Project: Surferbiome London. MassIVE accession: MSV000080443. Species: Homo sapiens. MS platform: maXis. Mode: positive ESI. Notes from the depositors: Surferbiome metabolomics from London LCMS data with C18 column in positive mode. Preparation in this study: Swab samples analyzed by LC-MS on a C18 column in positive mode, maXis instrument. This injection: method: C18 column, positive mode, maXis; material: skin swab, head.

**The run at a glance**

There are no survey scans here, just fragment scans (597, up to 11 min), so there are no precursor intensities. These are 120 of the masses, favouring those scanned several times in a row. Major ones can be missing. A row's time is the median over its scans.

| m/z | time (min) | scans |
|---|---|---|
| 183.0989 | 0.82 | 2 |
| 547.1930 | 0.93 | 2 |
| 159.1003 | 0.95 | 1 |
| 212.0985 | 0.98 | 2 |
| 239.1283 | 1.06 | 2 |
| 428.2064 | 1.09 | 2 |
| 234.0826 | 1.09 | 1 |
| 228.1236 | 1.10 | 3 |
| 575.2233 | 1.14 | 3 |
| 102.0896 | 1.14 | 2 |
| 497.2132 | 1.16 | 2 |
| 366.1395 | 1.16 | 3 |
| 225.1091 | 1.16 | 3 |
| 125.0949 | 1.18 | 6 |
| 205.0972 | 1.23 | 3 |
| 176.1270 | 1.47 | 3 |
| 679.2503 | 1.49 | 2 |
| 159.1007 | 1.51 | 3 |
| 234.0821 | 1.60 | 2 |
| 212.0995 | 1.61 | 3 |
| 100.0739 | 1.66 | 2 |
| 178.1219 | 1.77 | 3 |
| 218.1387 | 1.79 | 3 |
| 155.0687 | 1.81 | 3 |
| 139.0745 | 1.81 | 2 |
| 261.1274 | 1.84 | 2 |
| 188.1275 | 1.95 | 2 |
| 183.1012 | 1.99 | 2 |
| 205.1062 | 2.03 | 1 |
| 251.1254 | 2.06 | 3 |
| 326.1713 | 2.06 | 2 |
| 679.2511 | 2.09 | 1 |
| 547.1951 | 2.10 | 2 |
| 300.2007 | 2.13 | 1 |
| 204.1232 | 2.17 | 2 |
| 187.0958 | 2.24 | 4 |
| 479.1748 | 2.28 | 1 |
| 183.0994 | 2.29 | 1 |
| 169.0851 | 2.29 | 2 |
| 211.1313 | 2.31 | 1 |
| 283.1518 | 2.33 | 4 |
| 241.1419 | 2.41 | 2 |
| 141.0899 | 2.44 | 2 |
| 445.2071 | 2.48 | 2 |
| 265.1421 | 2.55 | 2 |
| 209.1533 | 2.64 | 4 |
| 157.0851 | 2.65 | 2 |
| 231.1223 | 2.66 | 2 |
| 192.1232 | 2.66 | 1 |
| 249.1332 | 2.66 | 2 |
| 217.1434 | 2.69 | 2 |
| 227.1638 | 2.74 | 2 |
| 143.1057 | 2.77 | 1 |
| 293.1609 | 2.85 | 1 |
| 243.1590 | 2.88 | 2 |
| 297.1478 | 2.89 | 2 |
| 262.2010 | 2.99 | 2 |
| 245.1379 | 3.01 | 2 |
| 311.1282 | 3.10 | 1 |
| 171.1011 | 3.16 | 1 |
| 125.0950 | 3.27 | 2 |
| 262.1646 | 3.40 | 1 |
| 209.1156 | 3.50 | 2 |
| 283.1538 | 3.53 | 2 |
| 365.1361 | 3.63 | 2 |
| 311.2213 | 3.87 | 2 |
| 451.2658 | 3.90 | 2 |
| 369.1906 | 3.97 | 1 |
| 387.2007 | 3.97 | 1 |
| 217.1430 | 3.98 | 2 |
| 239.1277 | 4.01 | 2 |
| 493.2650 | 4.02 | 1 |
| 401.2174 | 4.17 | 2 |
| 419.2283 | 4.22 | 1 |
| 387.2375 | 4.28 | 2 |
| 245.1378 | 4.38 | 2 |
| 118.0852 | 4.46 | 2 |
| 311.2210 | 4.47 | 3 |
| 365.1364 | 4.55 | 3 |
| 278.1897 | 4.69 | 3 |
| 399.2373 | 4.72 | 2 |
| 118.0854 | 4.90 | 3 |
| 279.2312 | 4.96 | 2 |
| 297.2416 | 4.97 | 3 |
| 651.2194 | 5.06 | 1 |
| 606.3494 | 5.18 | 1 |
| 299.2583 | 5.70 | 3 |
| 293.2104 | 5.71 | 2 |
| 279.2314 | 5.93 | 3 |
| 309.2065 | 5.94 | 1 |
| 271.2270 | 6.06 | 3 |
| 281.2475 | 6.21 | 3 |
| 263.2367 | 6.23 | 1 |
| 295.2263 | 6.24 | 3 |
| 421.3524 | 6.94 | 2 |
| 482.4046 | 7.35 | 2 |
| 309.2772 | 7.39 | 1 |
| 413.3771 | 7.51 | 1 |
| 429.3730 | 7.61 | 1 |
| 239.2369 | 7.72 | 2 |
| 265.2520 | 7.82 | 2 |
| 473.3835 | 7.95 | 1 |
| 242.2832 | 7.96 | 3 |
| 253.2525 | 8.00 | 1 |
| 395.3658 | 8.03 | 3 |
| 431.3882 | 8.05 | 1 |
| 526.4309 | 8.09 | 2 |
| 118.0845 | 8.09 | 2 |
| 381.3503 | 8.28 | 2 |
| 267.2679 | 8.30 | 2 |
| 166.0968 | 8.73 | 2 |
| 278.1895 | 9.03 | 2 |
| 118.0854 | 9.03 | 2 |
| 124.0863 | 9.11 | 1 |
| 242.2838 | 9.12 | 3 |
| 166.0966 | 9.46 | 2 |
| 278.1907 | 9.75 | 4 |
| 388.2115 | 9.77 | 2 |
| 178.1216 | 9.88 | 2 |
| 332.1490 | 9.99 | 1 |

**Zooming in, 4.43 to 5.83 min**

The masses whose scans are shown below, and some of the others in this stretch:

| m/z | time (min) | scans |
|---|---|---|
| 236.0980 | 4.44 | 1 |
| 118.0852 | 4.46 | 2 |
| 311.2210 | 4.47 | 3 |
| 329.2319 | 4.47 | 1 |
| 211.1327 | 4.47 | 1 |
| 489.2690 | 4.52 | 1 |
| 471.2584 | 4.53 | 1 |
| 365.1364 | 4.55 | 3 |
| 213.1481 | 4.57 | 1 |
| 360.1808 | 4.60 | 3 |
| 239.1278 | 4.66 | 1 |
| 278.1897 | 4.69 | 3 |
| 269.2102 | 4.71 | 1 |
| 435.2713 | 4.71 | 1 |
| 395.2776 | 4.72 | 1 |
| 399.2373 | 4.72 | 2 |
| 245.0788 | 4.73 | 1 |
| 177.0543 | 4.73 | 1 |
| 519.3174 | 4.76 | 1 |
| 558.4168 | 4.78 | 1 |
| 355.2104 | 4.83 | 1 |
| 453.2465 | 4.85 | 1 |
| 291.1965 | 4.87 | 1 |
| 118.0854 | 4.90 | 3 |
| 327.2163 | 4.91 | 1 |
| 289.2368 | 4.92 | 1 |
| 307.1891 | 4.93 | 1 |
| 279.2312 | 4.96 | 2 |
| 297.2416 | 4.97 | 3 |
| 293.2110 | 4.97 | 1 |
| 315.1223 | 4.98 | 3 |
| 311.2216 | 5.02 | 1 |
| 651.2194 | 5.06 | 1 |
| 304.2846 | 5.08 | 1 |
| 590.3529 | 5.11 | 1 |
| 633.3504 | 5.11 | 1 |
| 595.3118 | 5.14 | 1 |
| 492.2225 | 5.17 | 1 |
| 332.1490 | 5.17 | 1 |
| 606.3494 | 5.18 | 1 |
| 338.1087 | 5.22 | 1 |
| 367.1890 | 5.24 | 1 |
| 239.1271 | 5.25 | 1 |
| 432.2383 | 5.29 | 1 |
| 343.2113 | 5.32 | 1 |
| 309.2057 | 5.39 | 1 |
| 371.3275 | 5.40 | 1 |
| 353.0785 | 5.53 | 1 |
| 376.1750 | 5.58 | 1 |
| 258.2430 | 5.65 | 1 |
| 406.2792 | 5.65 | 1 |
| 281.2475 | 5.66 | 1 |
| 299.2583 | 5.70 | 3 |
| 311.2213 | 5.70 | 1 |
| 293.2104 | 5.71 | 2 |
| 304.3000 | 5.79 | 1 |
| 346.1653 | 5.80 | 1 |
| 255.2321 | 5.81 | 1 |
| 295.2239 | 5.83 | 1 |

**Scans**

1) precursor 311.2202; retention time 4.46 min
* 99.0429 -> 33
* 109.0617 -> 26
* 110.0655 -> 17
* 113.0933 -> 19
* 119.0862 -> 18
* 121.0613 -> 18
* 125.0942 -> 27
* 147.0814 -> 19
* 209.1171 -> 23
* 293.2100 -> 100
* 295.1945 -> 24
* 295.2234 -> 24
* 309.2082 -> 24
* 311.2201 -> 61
Tentative composition C18H31O4+. This scan alone may not settle the call. Much of the strong signal is not assigned to this ion.

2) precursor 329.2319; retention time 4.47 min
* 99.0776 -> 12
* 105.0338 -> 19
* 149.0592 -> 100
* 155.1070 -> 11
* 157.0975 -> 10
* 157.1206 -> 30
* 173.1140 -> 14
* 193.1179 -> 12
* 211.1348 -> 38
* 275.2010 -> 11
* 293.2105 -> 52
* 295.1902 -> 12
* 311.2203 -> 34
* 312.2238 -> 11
Composition C18H33O5+; not identified further. Confidence 0.98.
Fragment ions: 311.2203 = C18H31O4+ loss of H2O | 295.1902 = C17H27O4+ | 293.2105 = C18H29O3+ loss of 2 H2O | 275.2010 = C18H27O2+ loss of 3 H2O | 149.0592 = C9H9O2+ | 105.0338 = C7H5O+

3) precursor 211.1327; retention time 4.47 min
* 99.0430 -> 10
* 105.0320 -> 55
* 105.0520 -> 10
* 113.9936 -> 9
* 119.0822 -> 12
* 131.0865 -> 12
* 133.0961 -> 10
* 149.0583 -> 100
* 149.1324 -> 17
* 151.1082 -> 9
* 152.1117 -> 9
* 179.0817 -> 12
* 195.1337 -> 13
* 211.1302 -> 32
Composition C12H19O3+; not identified further. Confidence 0.93.
Fragment ions: 211.1302 = precursor | 149.1324 = C11H17+ loss of CH2O3 | 149.0583 = C9H9O2+ | 99.0430 = C5H7O2+

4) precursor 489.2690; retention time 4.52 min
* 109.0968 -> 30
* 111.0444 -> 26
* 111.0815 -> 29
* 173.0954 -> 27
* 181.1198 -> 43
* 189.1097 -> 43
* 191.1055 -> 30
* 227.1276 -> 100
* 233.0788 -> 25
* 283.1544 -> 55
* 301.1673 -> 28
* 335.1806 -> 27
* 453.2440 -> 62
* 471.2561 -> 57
Tentative composition C24H41O10+. This scan alone may not settle the call.

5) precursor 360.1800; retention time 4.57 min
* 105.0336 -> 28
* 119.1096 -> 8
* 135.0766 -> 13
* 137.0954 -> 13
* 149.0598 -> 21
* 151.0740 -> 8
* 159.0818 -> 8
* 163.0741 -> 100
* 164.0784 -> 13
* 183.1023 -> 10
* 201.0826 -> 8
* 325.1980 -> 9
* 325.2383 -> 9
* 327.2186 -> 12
Tentative composition C20H26NO5+. Confidence 0.76.
Fragment ions: 163.0741 = C10H11O2+ | 151.0740 = C9H11O2+ | 149.0598 = C9H9O2+ | 137.0954 = C9H13O+ | 105.0336 = C7H5O+
Ranked candidates for C20H22O5 [M+NH4]+: Di(propylene glycol) dibenzoate, CC(COCC(C)OC(=O)c1ccccc1)OC(=O)c1ccccc1, p=0.13 | other, p=0.87

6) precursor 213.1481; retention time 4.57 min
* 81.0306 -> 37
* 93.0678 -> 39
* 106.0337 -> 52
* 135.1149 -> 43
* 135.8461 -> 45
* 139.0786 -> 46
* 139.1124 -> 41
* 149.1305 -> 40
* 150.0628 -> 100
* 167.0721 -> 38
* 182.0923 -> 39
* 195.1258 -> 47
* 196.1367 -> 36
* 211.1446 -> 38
Tentative composition C12H21O3+. This scan alone may not settle the call. Much of the strong signal is not assigned to this ion.

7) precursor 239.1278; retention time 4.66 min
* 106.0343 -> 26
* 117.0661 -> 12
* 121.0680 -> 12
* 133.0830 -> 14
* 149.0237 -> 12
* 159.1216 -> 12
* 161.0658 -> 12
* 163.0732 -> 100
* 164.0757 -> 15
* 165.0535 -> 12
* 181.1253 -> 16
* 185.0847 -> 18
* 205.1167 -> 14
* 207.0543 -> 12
Likely formula C13H18O4 ([M+H]+, ion C13H19O4+). Much of the strong signal is not assigned to this ion.

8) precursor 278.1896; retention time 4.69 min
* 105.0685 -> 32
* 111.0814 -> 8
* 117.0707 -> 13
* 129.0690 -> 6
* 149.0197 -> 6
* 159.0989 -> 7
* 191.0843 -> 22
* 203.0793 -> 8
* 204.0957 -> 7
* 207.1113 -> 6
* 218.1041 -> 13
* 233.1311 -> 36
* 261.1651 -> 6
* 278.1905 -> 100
Composition C20H24N+; not identified further.

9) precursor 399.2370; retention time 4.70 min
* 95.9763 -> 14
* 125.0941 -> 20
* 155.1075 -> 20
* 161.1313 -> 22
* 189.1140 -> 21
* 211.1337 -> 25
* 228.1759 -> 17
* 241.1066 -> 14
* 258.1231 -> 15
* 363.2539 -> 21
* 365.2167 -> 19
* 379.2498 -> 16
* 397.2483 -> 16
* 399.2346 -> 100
Tentative composition C21H35O7+. This scan alone may not settle the call. Much of the strong signal is not assigned to this ion.

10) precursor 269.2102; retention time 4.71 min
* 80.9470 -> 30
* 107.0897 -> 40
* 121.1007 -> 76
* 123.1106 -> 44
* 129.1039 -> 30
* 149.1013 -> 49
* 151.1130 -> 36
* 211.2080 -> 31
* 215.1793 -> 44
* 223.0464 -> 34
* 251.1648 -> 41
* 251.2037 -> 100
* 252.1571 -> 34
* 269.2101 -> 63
By mass alone: 121.1007 C9H13+.

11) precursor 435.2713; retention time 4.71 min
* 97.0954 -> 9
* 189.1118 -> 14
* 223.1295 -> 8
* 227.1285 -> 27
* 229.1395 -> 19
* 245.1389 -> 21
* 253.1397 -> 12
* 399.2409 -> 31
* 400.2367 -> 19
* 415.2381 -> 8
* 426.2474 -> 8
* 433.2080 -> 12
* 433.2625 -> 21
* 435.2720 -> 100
No annotation.

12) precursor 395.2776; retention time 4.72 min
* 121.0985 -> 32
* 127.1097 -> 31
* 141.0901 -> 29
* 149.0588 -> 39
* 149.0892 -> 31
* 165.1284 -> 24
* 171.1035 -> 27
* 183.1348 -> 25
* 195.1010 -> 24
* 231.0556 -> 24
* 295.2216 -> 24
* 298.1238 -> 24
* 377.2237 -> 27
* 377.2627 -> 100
Tentative composition C23H39O5+. This scan alone may not settle the call. Much of the strong signal is not assigned to this ion.

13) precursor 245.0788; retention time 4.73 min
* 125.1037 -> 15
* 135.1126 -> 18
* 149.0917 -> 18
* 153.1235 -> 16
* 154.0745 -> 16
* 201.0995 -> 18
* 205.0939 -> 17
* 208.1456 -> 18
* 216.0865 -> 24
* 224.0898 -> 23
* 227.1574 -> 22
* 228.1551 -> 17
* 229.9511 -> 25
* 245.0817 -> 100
No confident match or formula.

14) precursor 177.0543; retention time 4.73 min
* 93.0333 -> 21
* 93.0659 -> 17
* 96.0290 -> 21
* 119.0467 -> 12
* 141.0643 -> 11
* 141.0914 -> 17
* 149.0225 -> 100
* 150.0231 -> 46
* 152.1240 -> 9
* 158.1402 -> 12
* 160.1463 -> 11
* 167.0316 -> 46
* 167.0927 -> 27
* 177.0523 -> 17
Tentative composition C10H9O3+. Much of the strong signal is not assigned to this ion.

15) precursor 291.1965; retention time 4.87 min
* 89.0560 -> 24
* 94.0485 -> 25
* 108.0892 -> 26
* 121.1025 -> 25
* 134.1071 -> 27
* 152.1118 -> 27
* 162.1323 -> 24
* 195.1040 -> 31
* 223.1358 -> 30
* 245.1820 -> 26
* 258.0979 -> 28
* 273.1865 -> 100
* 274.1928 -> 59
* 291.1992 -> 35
Tentative composition C18H27O3+. Much of the strong signal is not assigned to this ion.

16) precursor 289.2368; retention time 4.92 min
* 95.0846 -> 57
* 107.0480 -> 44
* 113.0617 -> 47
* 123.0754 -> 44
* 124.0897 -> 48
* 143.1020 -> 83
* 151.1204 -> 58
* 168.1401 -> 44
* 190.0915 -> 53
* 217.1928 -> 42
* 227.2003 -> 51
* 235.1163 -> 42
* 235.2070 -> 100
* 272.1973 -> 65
Tentative composition C16H33O4+. This scan alone may not settle the call. Much of the strong signal is not assigned to this ion.

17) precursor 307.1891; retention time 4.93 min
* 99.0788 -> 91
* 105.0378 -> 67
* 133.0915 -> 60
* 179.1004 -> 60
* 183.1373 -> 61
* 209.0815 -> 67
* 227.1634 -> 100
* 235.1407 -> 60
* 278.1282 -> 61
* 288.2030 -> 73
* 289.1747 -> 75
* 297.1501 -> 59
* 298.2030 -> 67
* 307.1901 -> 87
Tentative composition C18H27O4+. This spectrum alone may not be enough to confirm it. Much of the strong signal is not assigned to this ion.

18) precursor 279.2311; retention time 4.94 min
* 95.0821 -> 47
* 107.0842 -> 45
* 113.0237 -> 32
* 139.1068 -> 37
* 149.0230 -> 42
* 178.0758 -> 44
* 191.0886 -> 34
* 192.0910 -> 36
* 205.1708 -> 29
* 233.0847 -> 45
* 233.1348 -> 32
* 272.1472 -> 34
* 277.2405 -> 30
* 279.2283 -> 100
Tentative composition C18H31O2+. This scan alone may not settle the call. Much of the strong signal is not assigned to this ion.

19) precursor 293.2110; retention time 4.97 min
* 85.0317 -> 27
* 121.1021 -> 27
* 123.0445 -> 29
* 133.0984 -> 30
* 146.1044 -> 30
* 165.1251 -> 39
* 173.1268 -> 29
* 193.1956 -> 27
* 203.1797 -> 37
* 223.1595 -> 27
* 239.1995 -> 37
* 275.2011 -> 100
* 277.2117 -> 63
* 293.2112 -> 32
Tentative composition C18H29O3+. Much of the strong signal is not assigned to this ion.

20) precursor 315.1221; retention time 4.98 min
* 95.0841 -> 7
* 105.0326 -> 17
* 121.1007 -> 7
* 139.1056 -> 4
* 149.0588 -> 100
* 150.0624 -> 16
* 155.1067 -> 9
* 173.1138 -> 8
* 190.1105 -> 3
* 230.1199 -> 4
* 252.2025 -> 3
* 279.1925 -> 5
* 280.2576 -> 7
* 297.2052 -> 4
Likely Diethylene glycol dibenzoate, O=C(OCCOCCOC(=O)c1ccccc1)c1ccccc1 or a close isomer (C18H18O5, [M+H]+). Confidence 0.74.
Fragment ions: 149.0588 = C9H9O2+ | 121.1007 = C9H13+ | 105.0326 = C7H5O+
Ranked candidates for C18H18O5 [M+H]+: Diethylene glycol dibenzoate, O=C(OCCOCCOC(=O)c1ccccc1)c1ccccc1, p=0.49 | other, p=0.51

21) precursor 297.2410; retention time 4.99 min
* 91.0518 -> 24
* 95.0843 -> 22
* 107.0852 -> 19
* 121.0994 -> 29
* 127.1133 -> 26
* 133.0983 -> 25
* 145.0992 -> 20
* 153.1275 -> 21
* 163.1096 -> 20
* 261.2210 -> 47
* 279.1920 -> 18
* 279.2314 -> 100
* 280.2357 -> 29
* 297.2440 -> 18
Tentative composition C18H33O3+. Much of the strong signal is not assigned to this ion.

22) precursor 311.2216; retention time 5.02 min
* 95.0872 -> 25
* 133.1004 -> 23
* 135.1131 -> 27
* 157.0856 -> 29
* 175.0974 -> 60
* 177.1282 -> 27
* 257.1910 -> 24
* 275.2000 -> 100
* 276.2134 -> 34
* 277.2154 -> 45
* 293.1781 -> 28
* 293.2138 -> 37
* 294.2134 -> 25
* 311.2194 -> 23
Composition C18H31O4+; not identified further.

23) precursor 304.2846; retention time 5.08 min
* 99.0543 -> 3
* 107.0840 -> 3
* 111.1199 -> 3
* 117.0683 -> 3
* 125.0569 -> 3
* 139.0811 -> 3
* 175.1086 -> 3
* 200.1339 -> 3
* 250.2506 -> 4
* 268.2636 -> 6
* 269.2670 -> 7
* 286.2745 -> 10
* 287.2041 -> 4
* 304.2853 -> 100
Tentative composition C17H38NO3+.

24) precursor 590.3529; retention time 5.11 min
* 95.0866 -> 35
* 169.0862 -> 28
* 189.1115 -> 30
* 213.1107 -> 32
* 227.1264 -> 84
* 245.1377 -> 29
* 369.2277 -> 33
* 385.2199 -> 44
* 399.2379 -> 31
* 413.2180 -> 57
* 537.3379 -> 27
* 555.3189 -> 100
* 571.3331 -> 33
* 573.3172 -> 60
By mass alone: 169.0862 C9H13O3+.

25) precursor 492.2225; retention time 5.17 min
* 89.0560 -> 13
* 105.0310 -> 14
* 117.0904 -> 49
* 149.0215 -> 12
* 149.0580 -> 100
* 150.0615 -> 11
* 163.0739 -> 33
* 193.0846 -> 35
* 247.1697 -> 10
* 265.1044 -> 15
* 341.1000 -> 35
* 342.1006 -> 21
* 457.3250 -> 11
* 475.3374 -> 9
Tentative composition C25H34NO9+. Another ion of the same compound would help confirm this. Much of the strong signal is not assigned to this ion.

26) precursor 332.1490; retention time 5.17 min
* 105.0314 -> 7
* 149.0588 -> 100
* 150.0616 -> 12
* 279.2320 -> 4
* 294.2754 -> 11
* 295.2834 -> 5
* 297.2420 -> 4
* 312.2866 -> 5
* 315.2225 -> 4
Composition C18H22NO5+; not identified further. This scan alone may not settle the call. Confidence 0.96.
Fragment ions: 149.0588 = C9H9O2+

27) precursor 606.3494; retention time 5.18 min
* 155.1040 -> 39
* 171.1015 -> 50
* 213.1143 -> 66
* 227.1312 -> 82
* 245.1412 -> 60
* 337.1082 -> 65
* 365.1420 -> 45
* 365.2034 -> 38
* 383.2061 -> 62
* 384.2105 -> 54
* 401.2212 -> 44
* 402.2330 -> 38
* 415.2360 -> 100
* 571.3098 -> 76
Tentative composition C29H52NO12+. This scan alone may not settle the call.

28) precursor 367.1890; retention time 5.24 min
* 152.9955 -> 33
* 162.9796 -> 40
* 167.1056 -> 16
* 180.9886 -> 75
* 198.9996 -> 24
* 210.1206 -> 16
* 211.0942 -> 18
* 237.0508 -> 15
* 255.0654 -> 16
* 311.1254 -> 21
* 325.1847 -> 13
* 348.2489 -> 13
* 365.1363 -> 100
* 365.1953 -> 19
Tentative composition C16H32O7P+.

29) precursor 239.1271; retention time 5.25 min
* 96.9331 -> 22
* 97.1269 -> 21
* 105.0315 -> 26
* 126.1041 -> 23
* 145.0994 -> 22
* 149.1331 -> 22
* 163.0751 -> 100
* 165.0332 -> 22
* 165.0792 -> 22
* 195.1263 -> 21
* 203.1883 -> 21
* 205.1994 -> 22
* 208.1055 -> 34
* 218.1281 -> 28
Composition C13H19O4+; not identified further. This scan alone may not settle the call. Much of the strong signal is not assigned to this ion.

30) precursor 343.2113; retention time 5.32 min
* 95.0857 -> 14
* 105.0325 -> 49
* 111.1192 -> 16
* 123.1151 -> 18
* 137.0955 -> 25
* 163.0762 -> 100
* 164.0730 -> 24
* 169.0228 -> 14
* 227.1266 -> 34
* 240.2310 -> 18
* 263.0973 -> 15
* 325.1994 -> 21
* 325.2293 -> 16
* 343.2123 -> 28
Precursor loses H2O to 325.1994. By mass alone: 95.0857 C7H11+.

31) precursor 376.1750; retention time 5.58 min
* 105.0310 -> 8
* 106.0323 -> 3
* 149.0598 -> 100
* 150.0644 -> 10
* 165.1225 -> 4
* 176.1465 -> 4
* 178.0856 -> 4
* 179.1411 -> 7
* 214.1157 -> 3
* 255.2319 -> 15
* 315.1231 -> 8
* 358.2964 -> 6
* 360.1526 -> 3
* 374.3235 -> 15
Composition C20H26NO6+; not identified further. Confidence 0.94.
Fragment ions: 315.1231 = C18H19O5+ loss of C2H7NO | 149.0598 = C9H9O2+
Ranked candidates for C20H22O6 [M+NH4]+: Triethylene glycol dibenzoate, O=C(OCCOCCOCCOC(=O)c1ccccc1)c1ccccc1, p=0.19 | other, p=0.81

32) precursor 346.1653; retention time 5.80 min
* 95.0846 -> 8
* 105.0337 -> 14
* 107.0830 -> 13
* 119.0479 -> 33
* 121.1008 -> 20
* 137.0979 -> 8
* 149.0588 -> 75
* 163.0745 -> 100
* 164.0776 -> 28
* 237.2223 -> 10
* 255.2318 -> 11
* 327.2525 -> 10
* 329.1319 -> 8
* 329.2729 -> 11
Composition C19H24NO5+; not identified further. Confidence 0.97.
Fragment ions: 163.0745 = C10H11O2+ | 149.0588 = C9H9O2+ | 121.1008 = C9H13+ | 119.0479 = C8H7O+ | 105.0337 = C7H5O+ | 95.0846 = C7H11+

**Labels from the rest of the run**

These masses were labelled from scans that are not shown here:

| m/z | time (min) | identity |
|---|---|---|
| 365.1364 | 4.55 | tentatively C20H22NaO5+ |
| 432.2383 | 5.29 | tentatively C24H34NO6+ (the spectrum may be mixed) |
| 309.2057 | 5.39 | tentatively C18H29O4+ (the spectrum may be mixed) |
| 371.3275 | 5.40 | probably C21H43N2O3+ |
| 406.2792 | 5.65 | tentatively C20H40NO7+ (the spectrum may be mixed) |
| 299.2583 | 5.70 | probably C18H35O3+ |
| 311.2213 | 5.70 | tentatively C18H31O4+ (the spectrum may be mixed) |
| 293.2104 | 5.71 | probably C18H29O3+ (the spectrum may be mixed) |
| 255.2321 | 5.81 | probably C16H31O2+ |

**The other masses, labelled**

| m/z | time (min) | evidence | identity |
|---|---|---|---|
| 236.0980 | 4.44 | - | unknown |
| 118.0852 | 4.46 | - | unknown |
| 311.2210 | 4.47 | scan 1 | tentatively C18H31O4+ (the spectrum may be mixed) |
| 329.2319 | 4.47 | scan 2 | C18H33O5+ |
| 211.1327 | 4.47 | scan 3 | C12H19O3+ |
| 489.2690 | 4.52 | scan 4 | tentatively C24H41O10+ |
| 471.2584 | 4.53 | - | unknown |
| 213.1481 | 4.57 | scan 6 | tentatively C12H21O3+ (the spectrum may be mixed) |
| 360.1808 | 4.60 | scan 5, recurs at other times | tentatively C20H26NO5+ (perhaps background, or a peak's tail) |
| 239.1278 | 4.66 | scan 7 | probably C13H18O4 [M+H]+ (the spectrum may be mixed) |
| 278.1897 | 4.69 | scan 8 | probably C20H24N+ |
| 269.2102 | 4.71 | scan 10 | unknown |
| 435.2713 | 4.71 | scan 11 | unknown |
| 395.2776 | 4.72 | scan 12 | tentatively C23H39O5+ (the spectrum may be mixed) |
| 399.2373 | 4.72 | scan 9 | tentatively C21H35O7+ (the spectrum may be mixed) |
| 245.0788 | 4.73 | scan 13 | unknown |
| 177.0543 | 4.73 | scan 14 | tentatively C10H9O3+ (the spectrum may be mixed) |
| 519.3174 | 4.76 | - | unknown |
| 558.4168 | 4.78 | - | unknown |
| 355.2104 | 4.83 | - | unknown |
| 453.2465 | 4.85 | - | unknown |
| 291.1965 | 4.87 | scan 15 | tentatively C18H27O3+ (the spectrum may be mixed) |
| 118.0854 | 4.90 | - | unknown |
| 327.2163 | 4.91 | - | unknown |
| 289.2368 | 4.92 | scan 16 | tentatively C16H33O4+ (the spectrum may be mixed) |
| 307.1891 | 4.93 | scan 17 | tentatively C18H27O4+ (the spectrum may be mixed) |
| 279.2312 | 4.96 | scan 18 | tentatively C18H31O2+ (the spectrum may be mixed) |
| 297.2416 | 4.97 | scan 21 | tentatively C18H33O3+ (the spectrum may be mixed) |
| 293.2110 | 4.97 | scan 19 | tentatively C18H29O3+ (the spectrum may be mixed) |
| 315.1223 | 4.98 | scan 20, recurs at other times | likely Diethylene glycol dibenzoate or an isomer, C18H18O5 [M+H]+, usually a lab contaminant (perhaps background, or a peak's tail) |
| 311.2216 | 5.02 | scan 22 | probably C18H31O4+ |
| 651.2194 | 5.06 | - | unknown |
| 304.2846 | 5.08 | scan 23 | tentatively C17H38NO3+ |
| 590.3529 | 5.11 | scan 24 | unknown |
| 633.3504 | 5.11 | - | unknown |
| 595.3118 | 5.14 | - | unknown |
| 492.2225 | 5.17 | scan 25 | tentatively C25H34NO9+ (the spectrum may be mixed) |
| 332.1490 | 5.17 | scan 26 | probably C18H22NO5+ |
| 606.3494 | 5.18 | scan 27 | tentatively C29H52NO12+ |
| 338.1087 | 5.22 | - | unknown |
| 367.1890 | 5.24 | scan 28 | tentatively C16H32O7P+ |
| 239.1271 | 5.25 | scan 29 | probably C13H19O4+ (the spectrum may be mixed) |
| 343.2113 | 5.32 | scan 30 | unknown |
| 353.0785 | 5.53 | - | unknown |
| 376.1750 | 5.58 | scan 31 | C20H26NO6+ |
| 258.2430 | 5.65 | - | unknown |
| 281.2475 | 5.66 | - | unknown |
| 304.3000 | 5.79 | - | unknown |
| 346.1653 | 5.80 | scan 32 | C19H24NO5+ |
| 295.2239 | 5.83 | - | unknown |